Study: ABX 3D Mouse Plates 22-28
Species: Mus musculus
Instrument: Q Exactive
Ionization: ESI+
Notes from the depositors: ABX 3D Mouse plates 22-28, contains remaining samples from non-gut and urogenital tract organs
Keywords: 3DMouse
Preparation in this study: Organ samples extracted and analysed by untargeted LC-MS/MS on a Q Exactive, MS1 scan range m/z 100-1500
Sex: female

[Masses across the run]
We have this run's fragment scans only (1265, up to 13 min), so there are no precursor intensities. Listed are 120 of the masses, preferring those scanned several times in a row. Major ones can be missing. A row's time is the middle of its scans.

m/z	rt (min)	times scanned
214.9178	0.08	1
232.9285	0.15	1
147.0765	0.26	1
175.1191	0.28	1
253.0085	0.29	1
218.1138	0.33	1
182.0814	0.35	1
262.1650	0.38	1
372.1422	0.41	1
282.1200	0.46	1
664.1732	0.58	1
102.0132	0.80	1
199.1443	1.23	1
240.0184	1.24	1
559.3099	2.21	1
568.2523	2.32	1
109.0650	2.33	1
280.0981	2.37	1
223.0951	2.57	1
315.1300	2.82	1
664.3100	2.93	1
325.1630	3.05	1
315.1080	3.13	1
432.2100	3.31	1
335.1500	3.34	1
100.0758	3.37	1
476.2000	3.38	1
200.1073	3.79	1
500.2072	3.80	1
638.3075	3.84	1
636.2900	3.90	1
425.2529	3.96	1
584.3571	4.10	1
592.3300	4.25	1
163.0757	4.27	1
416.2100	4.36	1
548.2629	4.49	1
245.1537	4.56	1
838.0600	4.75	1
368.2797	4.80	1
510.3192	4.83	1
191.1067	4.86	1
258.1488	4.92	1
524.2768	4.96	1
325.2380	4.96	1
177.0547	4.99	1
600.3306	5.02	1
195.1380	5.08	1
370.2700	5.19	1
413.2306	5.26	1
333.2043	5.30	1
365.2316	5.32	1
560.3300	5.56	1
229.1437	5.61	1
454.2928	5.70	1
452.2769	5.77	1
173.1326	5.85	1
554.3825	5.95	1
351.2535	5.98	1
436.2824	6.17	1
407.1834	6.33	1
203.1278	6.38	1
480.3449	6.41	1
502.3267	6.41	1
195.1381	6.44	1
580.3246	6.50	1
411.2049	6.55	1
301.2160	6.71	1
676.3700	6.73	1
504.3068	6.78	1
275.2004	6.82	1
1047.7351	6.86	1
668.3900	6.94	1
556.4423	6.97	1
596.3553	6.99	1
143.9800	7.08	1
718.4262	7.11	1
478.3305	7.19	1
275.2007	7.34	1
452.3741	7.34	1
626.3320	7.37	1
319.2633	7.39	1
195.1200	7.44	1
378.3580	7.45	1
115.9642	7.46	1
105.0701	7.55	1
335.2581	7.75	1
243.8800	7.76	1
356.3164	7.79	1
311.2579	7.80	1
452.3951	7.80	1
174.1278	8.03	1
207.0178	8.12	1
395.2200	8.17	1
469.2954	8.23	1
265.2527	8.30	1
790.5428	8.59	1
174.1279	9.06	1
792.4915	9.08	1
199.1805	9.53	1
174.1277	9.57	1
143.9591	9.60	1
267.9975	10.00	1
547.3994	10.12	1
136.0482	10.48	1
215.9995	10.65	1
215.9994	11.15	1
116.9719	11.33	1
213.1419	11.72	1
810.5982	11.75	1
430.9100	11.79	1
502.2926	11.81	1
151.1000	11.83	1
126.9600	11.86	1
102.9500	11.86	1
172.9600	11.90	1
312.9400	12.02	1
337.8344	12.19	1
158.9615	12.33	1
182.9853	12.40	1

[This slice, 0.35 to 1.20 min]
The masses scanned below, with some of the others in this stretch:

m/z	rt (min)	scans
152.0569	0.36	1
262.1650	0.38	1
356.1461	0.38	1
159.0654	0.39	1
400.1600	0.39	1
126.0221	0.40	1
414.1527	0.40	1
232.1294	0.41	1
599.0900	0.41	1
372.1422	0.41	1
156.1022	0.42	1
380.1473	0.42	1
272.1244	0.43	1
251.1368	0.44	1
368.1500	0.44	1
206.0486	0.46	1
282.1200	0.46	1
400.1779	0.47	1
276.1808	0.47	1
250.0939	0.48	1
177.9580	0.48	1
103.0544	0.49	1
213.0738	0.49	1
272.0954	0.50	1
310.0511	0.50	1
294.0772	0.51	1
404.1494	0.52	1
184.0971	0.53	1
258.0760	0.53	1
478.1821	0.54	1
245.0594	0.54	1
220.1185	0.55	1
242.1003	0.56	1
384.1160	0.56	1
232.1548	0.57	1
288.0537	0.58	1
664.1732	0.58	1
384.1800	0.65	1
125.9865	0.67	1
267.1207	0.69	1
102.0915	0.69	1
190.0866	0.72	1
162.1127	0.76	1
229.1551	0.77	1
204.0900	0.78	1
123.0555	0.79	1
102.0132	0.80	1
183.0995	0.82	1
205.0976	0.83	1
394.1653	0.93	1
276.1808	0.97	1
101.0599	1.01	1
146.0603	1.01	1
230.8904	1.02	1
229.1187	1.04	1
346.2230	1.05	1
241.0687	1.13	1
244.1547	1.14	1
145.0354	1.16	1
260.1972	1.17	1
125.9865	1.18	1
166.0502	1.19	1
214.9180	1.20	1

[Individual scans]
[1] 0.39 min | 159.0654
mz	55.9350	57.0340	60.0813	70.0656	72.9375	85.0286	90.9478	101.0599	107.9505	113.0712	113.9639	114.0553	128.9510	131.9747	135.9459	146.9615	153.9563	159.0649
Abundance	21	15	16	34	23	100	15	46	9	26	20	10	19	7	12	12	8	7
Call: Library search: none. Formula: undetermined. Fragments with one fitting formula: 114.0553 C5H8NO2+, 113.0712 C5H9N2O+, 101.0599 C5H9O2+, 85.0286 C4H5O2+, 57.0340 C3H5O+.

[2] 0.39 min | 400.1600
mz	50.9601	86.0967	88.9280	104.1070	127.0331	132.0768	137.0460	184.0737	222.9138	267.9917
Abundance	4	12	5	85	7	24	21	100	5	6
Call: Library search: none. Formula: undetermined. Fragments with one fitting formula: 137.0460 C5H5N4O+, 104.1070 C5H14NO+, 86.0967 C5H12N+.

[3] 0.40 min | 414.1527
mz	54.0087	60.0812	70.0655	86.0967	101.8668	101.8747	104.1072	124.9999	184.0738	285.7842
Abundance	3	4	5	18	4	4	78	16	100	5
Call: Tentative composition C15H29NO10P+.
Assigned peaks:
184.0738 C5H15NO4P+
124.9999 C2H6O4P+
104.1072 C5H14NO+
86.0967 C5H12N+
70.0655 C4H8N+

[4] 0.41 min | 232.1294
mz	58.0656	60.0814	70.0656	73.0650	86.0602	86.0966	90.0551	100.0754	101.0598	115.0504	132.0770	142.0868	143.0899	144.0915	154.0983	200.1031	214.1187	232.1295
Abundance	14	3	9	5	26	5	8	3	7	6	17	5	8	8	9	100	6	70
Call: Likely formula C9H17N3O4 ([M+H]+, ion C9H18N3O4+).
Assigned peaks:
232.1295 precursor
214.1187 C9H16N3O3+ (H2O lost)
200.1031 C8H14N3O3+ (CH4O lost)
154.0983 C7H12N3O+ (C2H6O3 lost)
142.0868 C7H12NO2+ (C2H6N2O2 lost)
132.0770 C4H10N3O2+
115.0504 C4H7N2O2+
101.0598 C5H9O2+
90.0551 C3H8NO2+
86.0966 C5H12N+
86.0602 C4H8NO+
73.0650 C4H9O+
70.0656 C4H8N+
58.0656 C3H8N+

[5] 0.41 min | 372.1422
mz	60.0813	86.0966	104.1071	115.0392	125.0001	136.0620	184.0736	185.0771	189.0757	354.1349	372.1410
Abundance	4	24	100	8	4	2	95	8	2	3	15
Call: Likely formula C13H26NO9P ([M+H]+, ion C13H27NO9P+). Class: Glycerophospholipids.
Assigned peaks:
372.1410 precursor
184.0736 C5H15NO4P+
125.0001 C2H6O4P+
115.0392 C5H7O3+
104.1071 C5H14NO+
86.0966 C5H12N+

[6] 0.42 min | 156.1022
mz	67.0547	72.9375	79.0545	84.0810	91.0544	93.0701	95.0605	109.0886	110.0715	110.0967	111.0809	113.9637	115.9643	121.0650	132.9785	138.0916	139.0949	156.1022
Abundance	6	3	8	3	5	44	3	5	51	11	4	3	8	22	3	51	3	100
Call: Tentative composition C8H14NO2+. This spectrum alone may not be enough to confirm it.
Assigned peaks:
156.1022 precursor
138.0916 C8H12NO+ (H2O lost)
121.0650 C8H9O+ (H2O + NH3 lost)
111.0809 C7H11O+ (CH3NO lost)
110.0967 C7H12N+ (CH2O2 lost)
93.0701 C7H9+ (CH5NO2 lost)
91.0544 C7H7+
84.0810 C5H10N+ (C3H4O2 lost)
79.0545 C6H7+ (C2H7NO2 lost)
67.0547 C5H7+ (C3H7NO2 lost)

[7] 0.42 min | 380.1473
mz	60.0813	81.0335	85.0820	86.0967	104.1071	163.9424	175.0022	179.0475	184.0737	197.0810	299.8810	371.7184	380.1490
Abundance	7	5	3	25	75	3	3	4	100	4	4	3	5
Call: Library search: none. Formula candidates: C20H23NNaO5+ 0.23; C15H27NO8P+ 0.22. Fragments with one fitting formula: 104.1071 C5H14NO+, 86.0967 C5H12N+, 60.0813 C3H10N+.

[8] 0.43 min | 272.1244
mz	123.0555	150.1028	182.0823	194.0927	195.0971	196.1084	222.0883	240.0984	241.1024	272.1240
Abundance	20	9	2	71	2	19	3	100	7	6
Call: Likely formula C11H17N3O5 ([M+H]+, ion C11H18N3O5+).
Candidates for C11H17N3O5 [M+H]+, with the chance of each:
0.14 COC(C)C(NC(Cc1cnc[nH]1)C(=O)O)C(=O)O (in silico)
0.86 other
Assigned peaks:
272.1240 precursor
240.0984 C10H14N3O4+ (CH4O lost)
196.1084 C9H14N3O2+ (C2H4O3 lost)
194.0927 C9H12N3O2+ (C2H6O3 lost)
150.1028 C8H12N3+
123.0555 C6H7N2O+

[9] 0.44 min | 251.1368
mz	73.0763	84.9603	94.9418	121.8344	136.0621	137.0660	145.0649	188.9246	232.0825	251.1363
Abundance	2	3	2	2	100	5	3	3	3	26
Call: Tentative composition C11H20N2NaO3+. This ion alone may not settle the call.

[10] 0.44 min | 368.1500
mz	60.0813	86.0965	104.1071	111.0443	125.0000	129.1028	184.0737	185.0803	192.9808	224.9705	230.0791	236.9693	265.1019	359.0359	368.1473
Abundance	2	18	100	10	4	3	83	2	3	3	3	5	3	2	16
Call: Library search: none. Formula: undetermined. Fragments with one fitting formula: 111.0443 C6H7O2+, 104.1071 C5H14NO+, 86.0965 C5H12N+.

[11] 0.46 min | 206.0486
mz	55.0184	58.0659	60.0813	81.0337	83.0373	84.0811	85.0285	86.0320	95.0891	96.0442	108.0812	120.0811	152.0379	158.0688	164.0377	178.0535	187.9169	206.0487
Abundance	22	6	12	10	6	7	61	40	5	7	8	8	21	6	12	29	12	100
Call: Likely formula C7H11NO4S ([M+H]+, ion C7H12NO4S+). This scan alone may not settle the call.
Candidates for C7H11NO4S [M+H]+, with the chance of each:
0.10 COC(=O)C1CSCC(C(=O)O)N1 (in silico)
0.03 2-methoxycarbonyl-1,3-thiazinane-4-carboxylic acid, COC(=O)C1NC(C(=O)O)CCS1
0.87 other
Assigned peaks:
206.0487 precursor
178.0535 C6H12NO3S+ (CO lost)
164.0377 C5H10NO3S+ (C2H2O lost)
152.0379 C4H10NO3S+ (C3H2O lost)
108.0812 C7H10N+ (H2O4S lost)
96.0442 C5H6NO+
85.0285 C4H5O2+
84.0811 C5H10N+
81.0337 C5H5O+
60.0813 C3H10N+
58.0659 C3H8N+
55.0184 C3H3O+

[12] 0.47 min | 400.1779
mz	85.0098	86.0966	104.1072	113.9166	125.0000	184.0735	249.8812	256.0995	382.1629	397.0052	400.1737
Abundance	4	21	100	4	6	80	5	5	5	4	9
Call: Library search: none. Formula: undetermined. Fragments with one fitting formula: 104.1072 C5H14NO+, 86.0966 C5H12N+.

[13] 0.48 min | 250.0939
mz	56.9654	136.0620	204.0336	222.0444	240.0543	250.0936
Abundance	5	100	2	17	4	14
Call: Composition C10H12N5O3+; not identified further.
Assigned peaks:
250.0936 precursor
136.0620 C5H6N5+

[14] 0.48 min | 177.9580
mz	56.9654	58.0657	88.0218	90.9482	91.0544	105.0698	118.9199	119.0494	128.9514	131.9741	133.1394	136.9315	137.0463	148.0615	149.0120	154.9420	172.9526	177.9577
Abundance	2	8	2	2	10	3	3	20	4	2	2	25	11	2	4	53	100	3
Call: Reads as inorganic or metal-containing ion.

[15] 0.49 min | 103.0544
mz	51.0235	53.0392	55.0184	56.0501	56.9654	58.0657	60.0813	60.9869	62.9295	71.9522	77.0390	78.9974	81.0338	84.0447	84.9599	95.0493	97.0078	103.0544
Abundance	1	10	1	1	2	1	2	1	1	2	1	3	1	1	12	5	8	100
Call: Composition C8H7+; not identified further. This scan alone may not settle the call.

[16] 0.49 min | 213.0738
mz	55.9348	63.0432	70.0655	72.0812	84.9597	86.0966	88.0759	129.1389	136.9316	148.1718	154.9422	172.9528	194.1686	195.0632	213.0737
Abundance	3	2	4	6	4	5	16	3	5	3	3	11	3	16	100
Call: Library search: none. Formula: undetermined. Precursor loses H2O to 195.0632. Fragments with one fitting formula: 70.0655 C4H8N+.

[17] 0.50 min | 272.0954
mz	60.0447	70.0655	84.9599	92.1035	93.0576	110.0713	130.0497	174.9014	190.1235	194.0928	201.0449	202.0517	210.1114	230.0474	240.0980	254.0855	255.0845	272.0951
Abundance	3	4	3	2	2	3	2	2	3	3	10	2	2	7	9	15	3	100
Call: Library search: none. Formula: undetermined. Precursor loses H2O to 254.0855. Fragments with one fitting formula: 130.0497 C5H8NO3+, 70.0655 C4H8N+, 60.0447 C2H6NO+.

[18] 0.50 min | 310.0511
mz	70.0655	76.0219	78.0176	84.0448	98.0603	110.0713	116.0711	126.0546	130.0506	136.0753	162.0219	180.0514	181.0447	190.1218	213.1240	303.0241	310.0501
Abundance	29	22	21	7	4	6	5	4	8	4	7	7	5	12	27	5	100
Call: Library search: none. Formula: undetermined. Fragments with one fitting formula: 130.0506 C5H8NO3+, 110.0713 C5H8N3+, 98.0603 C5H8NO+, 84.0448 C4H6NO+, 70.0655 C4H8N+.

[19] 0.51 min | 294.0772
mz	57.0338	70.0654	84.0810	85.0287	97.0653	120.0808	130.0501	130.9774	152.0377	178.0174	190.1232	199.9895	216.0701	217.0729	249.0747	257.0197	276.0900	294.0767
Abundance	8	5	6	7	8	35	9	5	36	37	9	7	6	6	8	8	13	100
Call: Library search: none. Formula: undetermined. Fragments with one fitting formula: 130.0501 C5H8NO3+, 97.0653 C6H9O+, 85.0287 C4H5O2+, 84.0810 C5H10N+, 70.0654 C4H8N+, 57.0338 C3H5O+.

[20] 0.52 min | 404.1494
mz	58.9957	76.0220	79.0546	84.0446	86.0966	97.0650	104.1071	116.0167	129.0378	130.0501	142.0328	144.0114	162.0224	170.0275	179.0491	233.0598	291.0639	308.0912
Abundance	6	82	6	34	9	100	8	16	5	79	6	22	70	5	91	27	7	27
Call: Likely formula C16H25N3O7S ([M+H]+, ion C16H26N3O7S+).
Assigned peaks:
308.0912 C10H18N3O6S+ (C6H8O lost)
291.0639 C10H15N2O6S+
233.0598 C8H13N2O4S+
170.0275 C7H8NO2S+
162.0224 C5H8NO3S+
144.0114 C5H6NO2S+
142.0328 C6H8NOS+
130.0501 C5H8NO3+
129.0378 C6H9OS+
116.0167 C4H6NOS+
104.1071 C5H14NO+
97.0650 C6H9O+
86.0966 C5H12N+
84.0446 C4H6NO+
79.0546 C6H7+
76.0220 C2H6NS+
58.9957 C2H3S+

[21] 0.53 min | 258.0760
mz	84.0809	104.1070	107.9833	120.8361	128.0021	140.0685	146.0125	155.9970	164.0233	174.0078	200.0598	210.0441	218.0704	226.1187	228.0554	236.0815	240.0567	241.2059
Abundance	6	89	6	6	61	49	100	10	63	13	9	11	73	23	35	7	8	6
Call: Tentative composition C14H12NO4+. This spectrum alone may not be enough to confirm it. Much of the strong signal is not assigned to this ion.

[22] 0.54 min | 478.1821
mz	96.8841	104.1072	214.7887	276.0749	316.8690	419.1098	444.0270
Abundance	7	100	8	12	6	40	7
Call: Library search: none. Formula candidates: C22H28N3O9+ 0.29. Precursor loses C3H9N to 419.1098. Fragments with one fitting formula: 104.1072 C5H14NO+.

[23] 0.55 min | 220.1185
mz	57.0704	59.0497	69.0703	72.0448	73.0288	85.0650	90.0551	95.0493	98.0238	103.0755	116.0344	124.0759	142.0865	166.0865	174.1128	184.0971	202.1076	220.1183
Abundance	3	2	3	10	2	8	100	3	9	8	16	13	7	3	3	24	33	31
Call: [M+H]+, C9H17NO5, CC(C)(CO)C(O)C(=O)NCCC(=O)O, pantothenic acid [level 2].
Assigned peaks:
220.1183 precursor
202.1076 C9H16NO4+ (H2O lost)
184.0971 C9H14NO3+ (2 H2O lost)
174.1128 C8H16NO3+ (CH2O2 lost)
166.0865 C9H12NO2+ (3 H2O lost)
142.0865 C7H12NO2+ (C2H6O3 lost)
124.0759 C7H10NO+
116.0344 C4H6NO3+ from *C(=O)NCCC(=O)O
103.0755 C5H11O2+ from *C(O)C(C)(C)CO
98.0238 C4H4NO2+
95.0493 C6H7O+
90.0551 C3H8NO2+
85.0650 C5H9O+
73.0288 C3H5O2+
72.0448 C3H6NO+
69.0703 C5H9+
59.0497 C3H7O+
57.0704 C4H9+

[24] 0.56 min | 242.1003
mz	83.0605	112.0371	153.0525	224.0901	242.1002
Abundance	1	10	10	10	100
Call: Appears at about the same time as scan 23, and the two masses fit one molecule, C9H17NO5, as [M+H]+ there and [M+Na]+ here. Likely pantothenic acid, CC(C)(CO)C(O)C(=O)NCCC(=O)O (C9H17NO5, [M+Na]+).
Candidates for C9H17NO5 [M+Na]+, with the chance of each:
0.85 pantothenic acid, CC(C)(CO)C(O)C(=O)NCCC(=O)O
0.15 other
Assigned peaks:
242.1002 precursor
224.0901 C9H15NNaO4+ (H2O lost)
153.0525 C6H10NaO3+ (C3H7NO2 lost)
112.0371 C3H7NNaO2+

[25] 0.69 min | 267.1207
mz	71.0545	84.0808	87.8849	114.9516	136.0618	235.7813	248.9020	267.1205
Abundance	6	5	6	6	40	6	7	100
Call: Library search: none. Formula: undetermined. Fragments with one fitting formula: 136.0618 C5H6N5+, 84.0808 C5H10N+.

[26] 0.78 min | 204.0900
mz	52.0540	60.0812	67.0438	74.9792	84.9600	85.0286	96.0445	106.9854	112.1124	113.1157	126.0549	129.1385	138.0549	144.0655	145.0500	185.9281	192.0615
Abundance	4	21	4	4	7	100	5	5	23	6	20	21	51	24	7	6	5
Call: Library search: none. Formula: undetermined. Fragments with one fitting formula: 112.1124 C7H14N+, 60.0812 C3H10N+.

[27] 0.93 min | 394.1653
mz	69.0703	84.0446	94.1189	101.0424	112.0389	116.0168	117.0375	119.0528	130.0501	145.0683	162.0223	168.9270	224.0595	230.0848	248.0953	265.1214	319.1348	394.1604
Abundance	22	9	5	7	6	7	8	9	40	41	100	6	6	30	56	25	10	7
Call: Likely formula C15H27N3O7S ([M+H]+, ion C15H28N3O7S+). Class: Carboxylic acids and derivatives.
Candidates for C15H27N3O7S [M+H]+, with the chance of each:
0.28 NC(CCC(=O)NC(CSCCCCCO)C(=O)NCC(=O)O)C(=O)O
0.06 CCCC(O)CSCC(NC(=O)CCC(N)C(=O)O)C(=O)NCC(=O)O
0.04 CC(C)(CCO)SCC(NC(=O)CCC(N)C(=O)O)C(=O)NCC(=O)O
0.62 other
Assigned peaks:
394.1604 precursor
265.1214 C10H21N2O4S+
248.0953 C10H18NO4S+
230.0848 C10H16NO3S+
224.0595 C7H14NO5S+
162.0223 C5H8NO3S+
145.0683 C7H13OS+
130.0501 C5H8NO3+
119.0528 C5H11OS+
117.0375 C5H9OS+
116.0168 C4H6NOS+
112.0389 C5H6NO2+
101.0424 C5H9S+
84.0446 C4H6NO+
69.0703 C5H9+

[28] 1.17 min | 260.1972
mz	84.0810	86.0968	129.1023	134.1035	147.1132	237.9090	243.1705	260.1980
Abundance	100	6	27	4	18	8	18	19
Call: H-Lys-Leu-OH, C12H25N3O3, [M+H]+, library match (level 2). SMILES CC(C)CC(NC(=O)C(N)CCCCN)C(=O)O The isomer Lysyl-Isoleucine (CCC(C)C(NC(=O)C(N)CCCCN)C(=O)O) fits about as well.
Assigned peaks:
260.1980 precursor
243.1705 C12H23N2O3+ (NH3 lost)
147.1132 C6H15N2O2+
129.1023 C6H13N2O+
86.0968 C5H12N+
84.0810 C5H10N+

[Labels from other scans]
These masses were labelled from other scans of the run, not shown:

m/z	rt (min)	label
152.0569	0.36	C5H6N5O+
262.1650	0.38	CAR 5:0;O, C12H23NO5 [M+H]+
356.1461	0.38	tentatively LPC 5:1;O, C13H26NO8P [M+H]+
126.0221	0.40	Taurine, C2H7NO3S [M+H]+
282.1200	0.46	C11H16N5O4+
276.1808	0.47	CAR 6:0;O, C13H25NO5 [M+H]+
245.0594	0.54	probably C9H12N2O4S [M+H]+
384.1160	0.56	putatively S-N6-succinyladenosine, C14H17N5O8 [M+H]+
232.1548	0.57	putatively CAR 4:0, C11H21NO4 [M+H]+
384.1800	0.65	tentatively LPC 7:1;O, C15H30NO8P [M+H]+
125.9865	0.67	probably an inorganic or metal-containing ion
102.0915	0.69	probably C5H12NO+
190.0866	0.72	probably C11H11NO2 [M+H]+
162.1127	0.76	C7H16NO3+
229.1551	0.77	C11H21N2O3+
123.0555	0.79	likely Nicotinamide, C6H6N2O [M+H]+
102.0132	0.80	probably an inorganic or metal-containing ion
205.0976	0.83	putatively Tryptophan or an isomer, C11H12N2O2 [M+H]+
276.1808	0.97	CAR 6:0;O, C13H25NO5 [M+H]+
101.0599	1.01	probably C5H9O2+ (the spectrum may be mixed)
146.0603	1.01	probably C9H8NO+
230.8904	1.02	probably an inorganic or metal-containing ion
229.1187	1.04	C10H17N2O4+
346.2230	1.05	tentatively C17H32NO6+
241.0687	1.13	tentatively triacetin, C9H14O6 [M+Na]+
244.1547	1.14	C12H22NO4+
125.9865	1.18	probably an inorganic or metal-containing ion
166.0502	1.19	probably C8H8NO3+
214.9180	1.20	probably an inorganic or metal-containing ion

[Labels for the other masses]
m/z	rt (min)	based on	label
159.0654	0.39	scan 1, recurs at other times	not assigned (perhaps background, or a peak's tail)
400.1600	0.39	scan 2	not assigned
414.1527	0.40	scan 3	tentatively C15H29NO10P+
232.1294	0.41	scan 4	probably C9H17N3O4 [M+H]+
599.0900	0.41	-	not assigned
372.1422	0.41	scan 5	probably C13H26NO9P [M+H]+
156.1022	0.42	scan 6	tentatively C8H14NO2+
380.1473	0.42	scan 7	not assigned
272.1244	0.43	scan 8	probably C11H17N3O5 [M+H]+
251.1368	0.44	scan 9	tentatively C11H20N2NaO3+
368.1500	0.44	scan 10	not assigned
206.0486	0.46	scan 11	probably C7H11NO4S [M+H]+
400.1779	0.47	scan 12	not assigned
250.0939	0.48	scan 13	C10H12N5O3+
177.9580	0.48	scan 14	probably an inorganic or metal-containing ion
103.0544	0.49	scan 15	probably C8H7+
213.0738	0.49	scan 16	not assigned
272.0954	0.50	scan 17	not assigned
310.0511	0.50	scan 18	not assigned
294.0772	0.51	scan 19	not assigned
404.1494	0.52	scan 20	probably C16H25N3O7S [M+H]+
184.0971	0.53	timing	probably [M+H-2H2O]+ of the molecule that gives 220.1185 (putatively pantothenic acid)
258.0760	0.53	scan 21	tentatively C14H12NO4+ (the spectrum may be mixed)
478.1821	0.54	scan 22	not assigned
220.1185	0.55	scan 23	putatively pantothenic acid, C9H17NO5 [M+H]+
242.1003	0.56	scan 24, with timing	probably [M+Na]+ of the molecule that gives 220.1185 (putatively pantothenic acid)
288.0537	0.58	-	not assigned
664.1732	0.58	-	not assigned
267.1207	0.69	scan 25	not assigned
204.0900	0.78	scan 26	not assigned
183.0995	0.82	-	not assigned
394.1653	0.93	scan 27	probably C15H27N3O7S [M+H]+
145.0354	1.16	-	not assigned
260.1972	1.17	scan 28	putatively H-Lys-Leu-OH or an isomer, C12H25N3O3 [M+H]+

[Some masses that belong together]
- At 0.55 min, 3 masses probably come from one molecule, putatively pantothenic acid (C9H17NO5): 220.1185 [M+H]+, 242.1003 [M+Na]+ and 184.0971 [M+H-2H2O]+.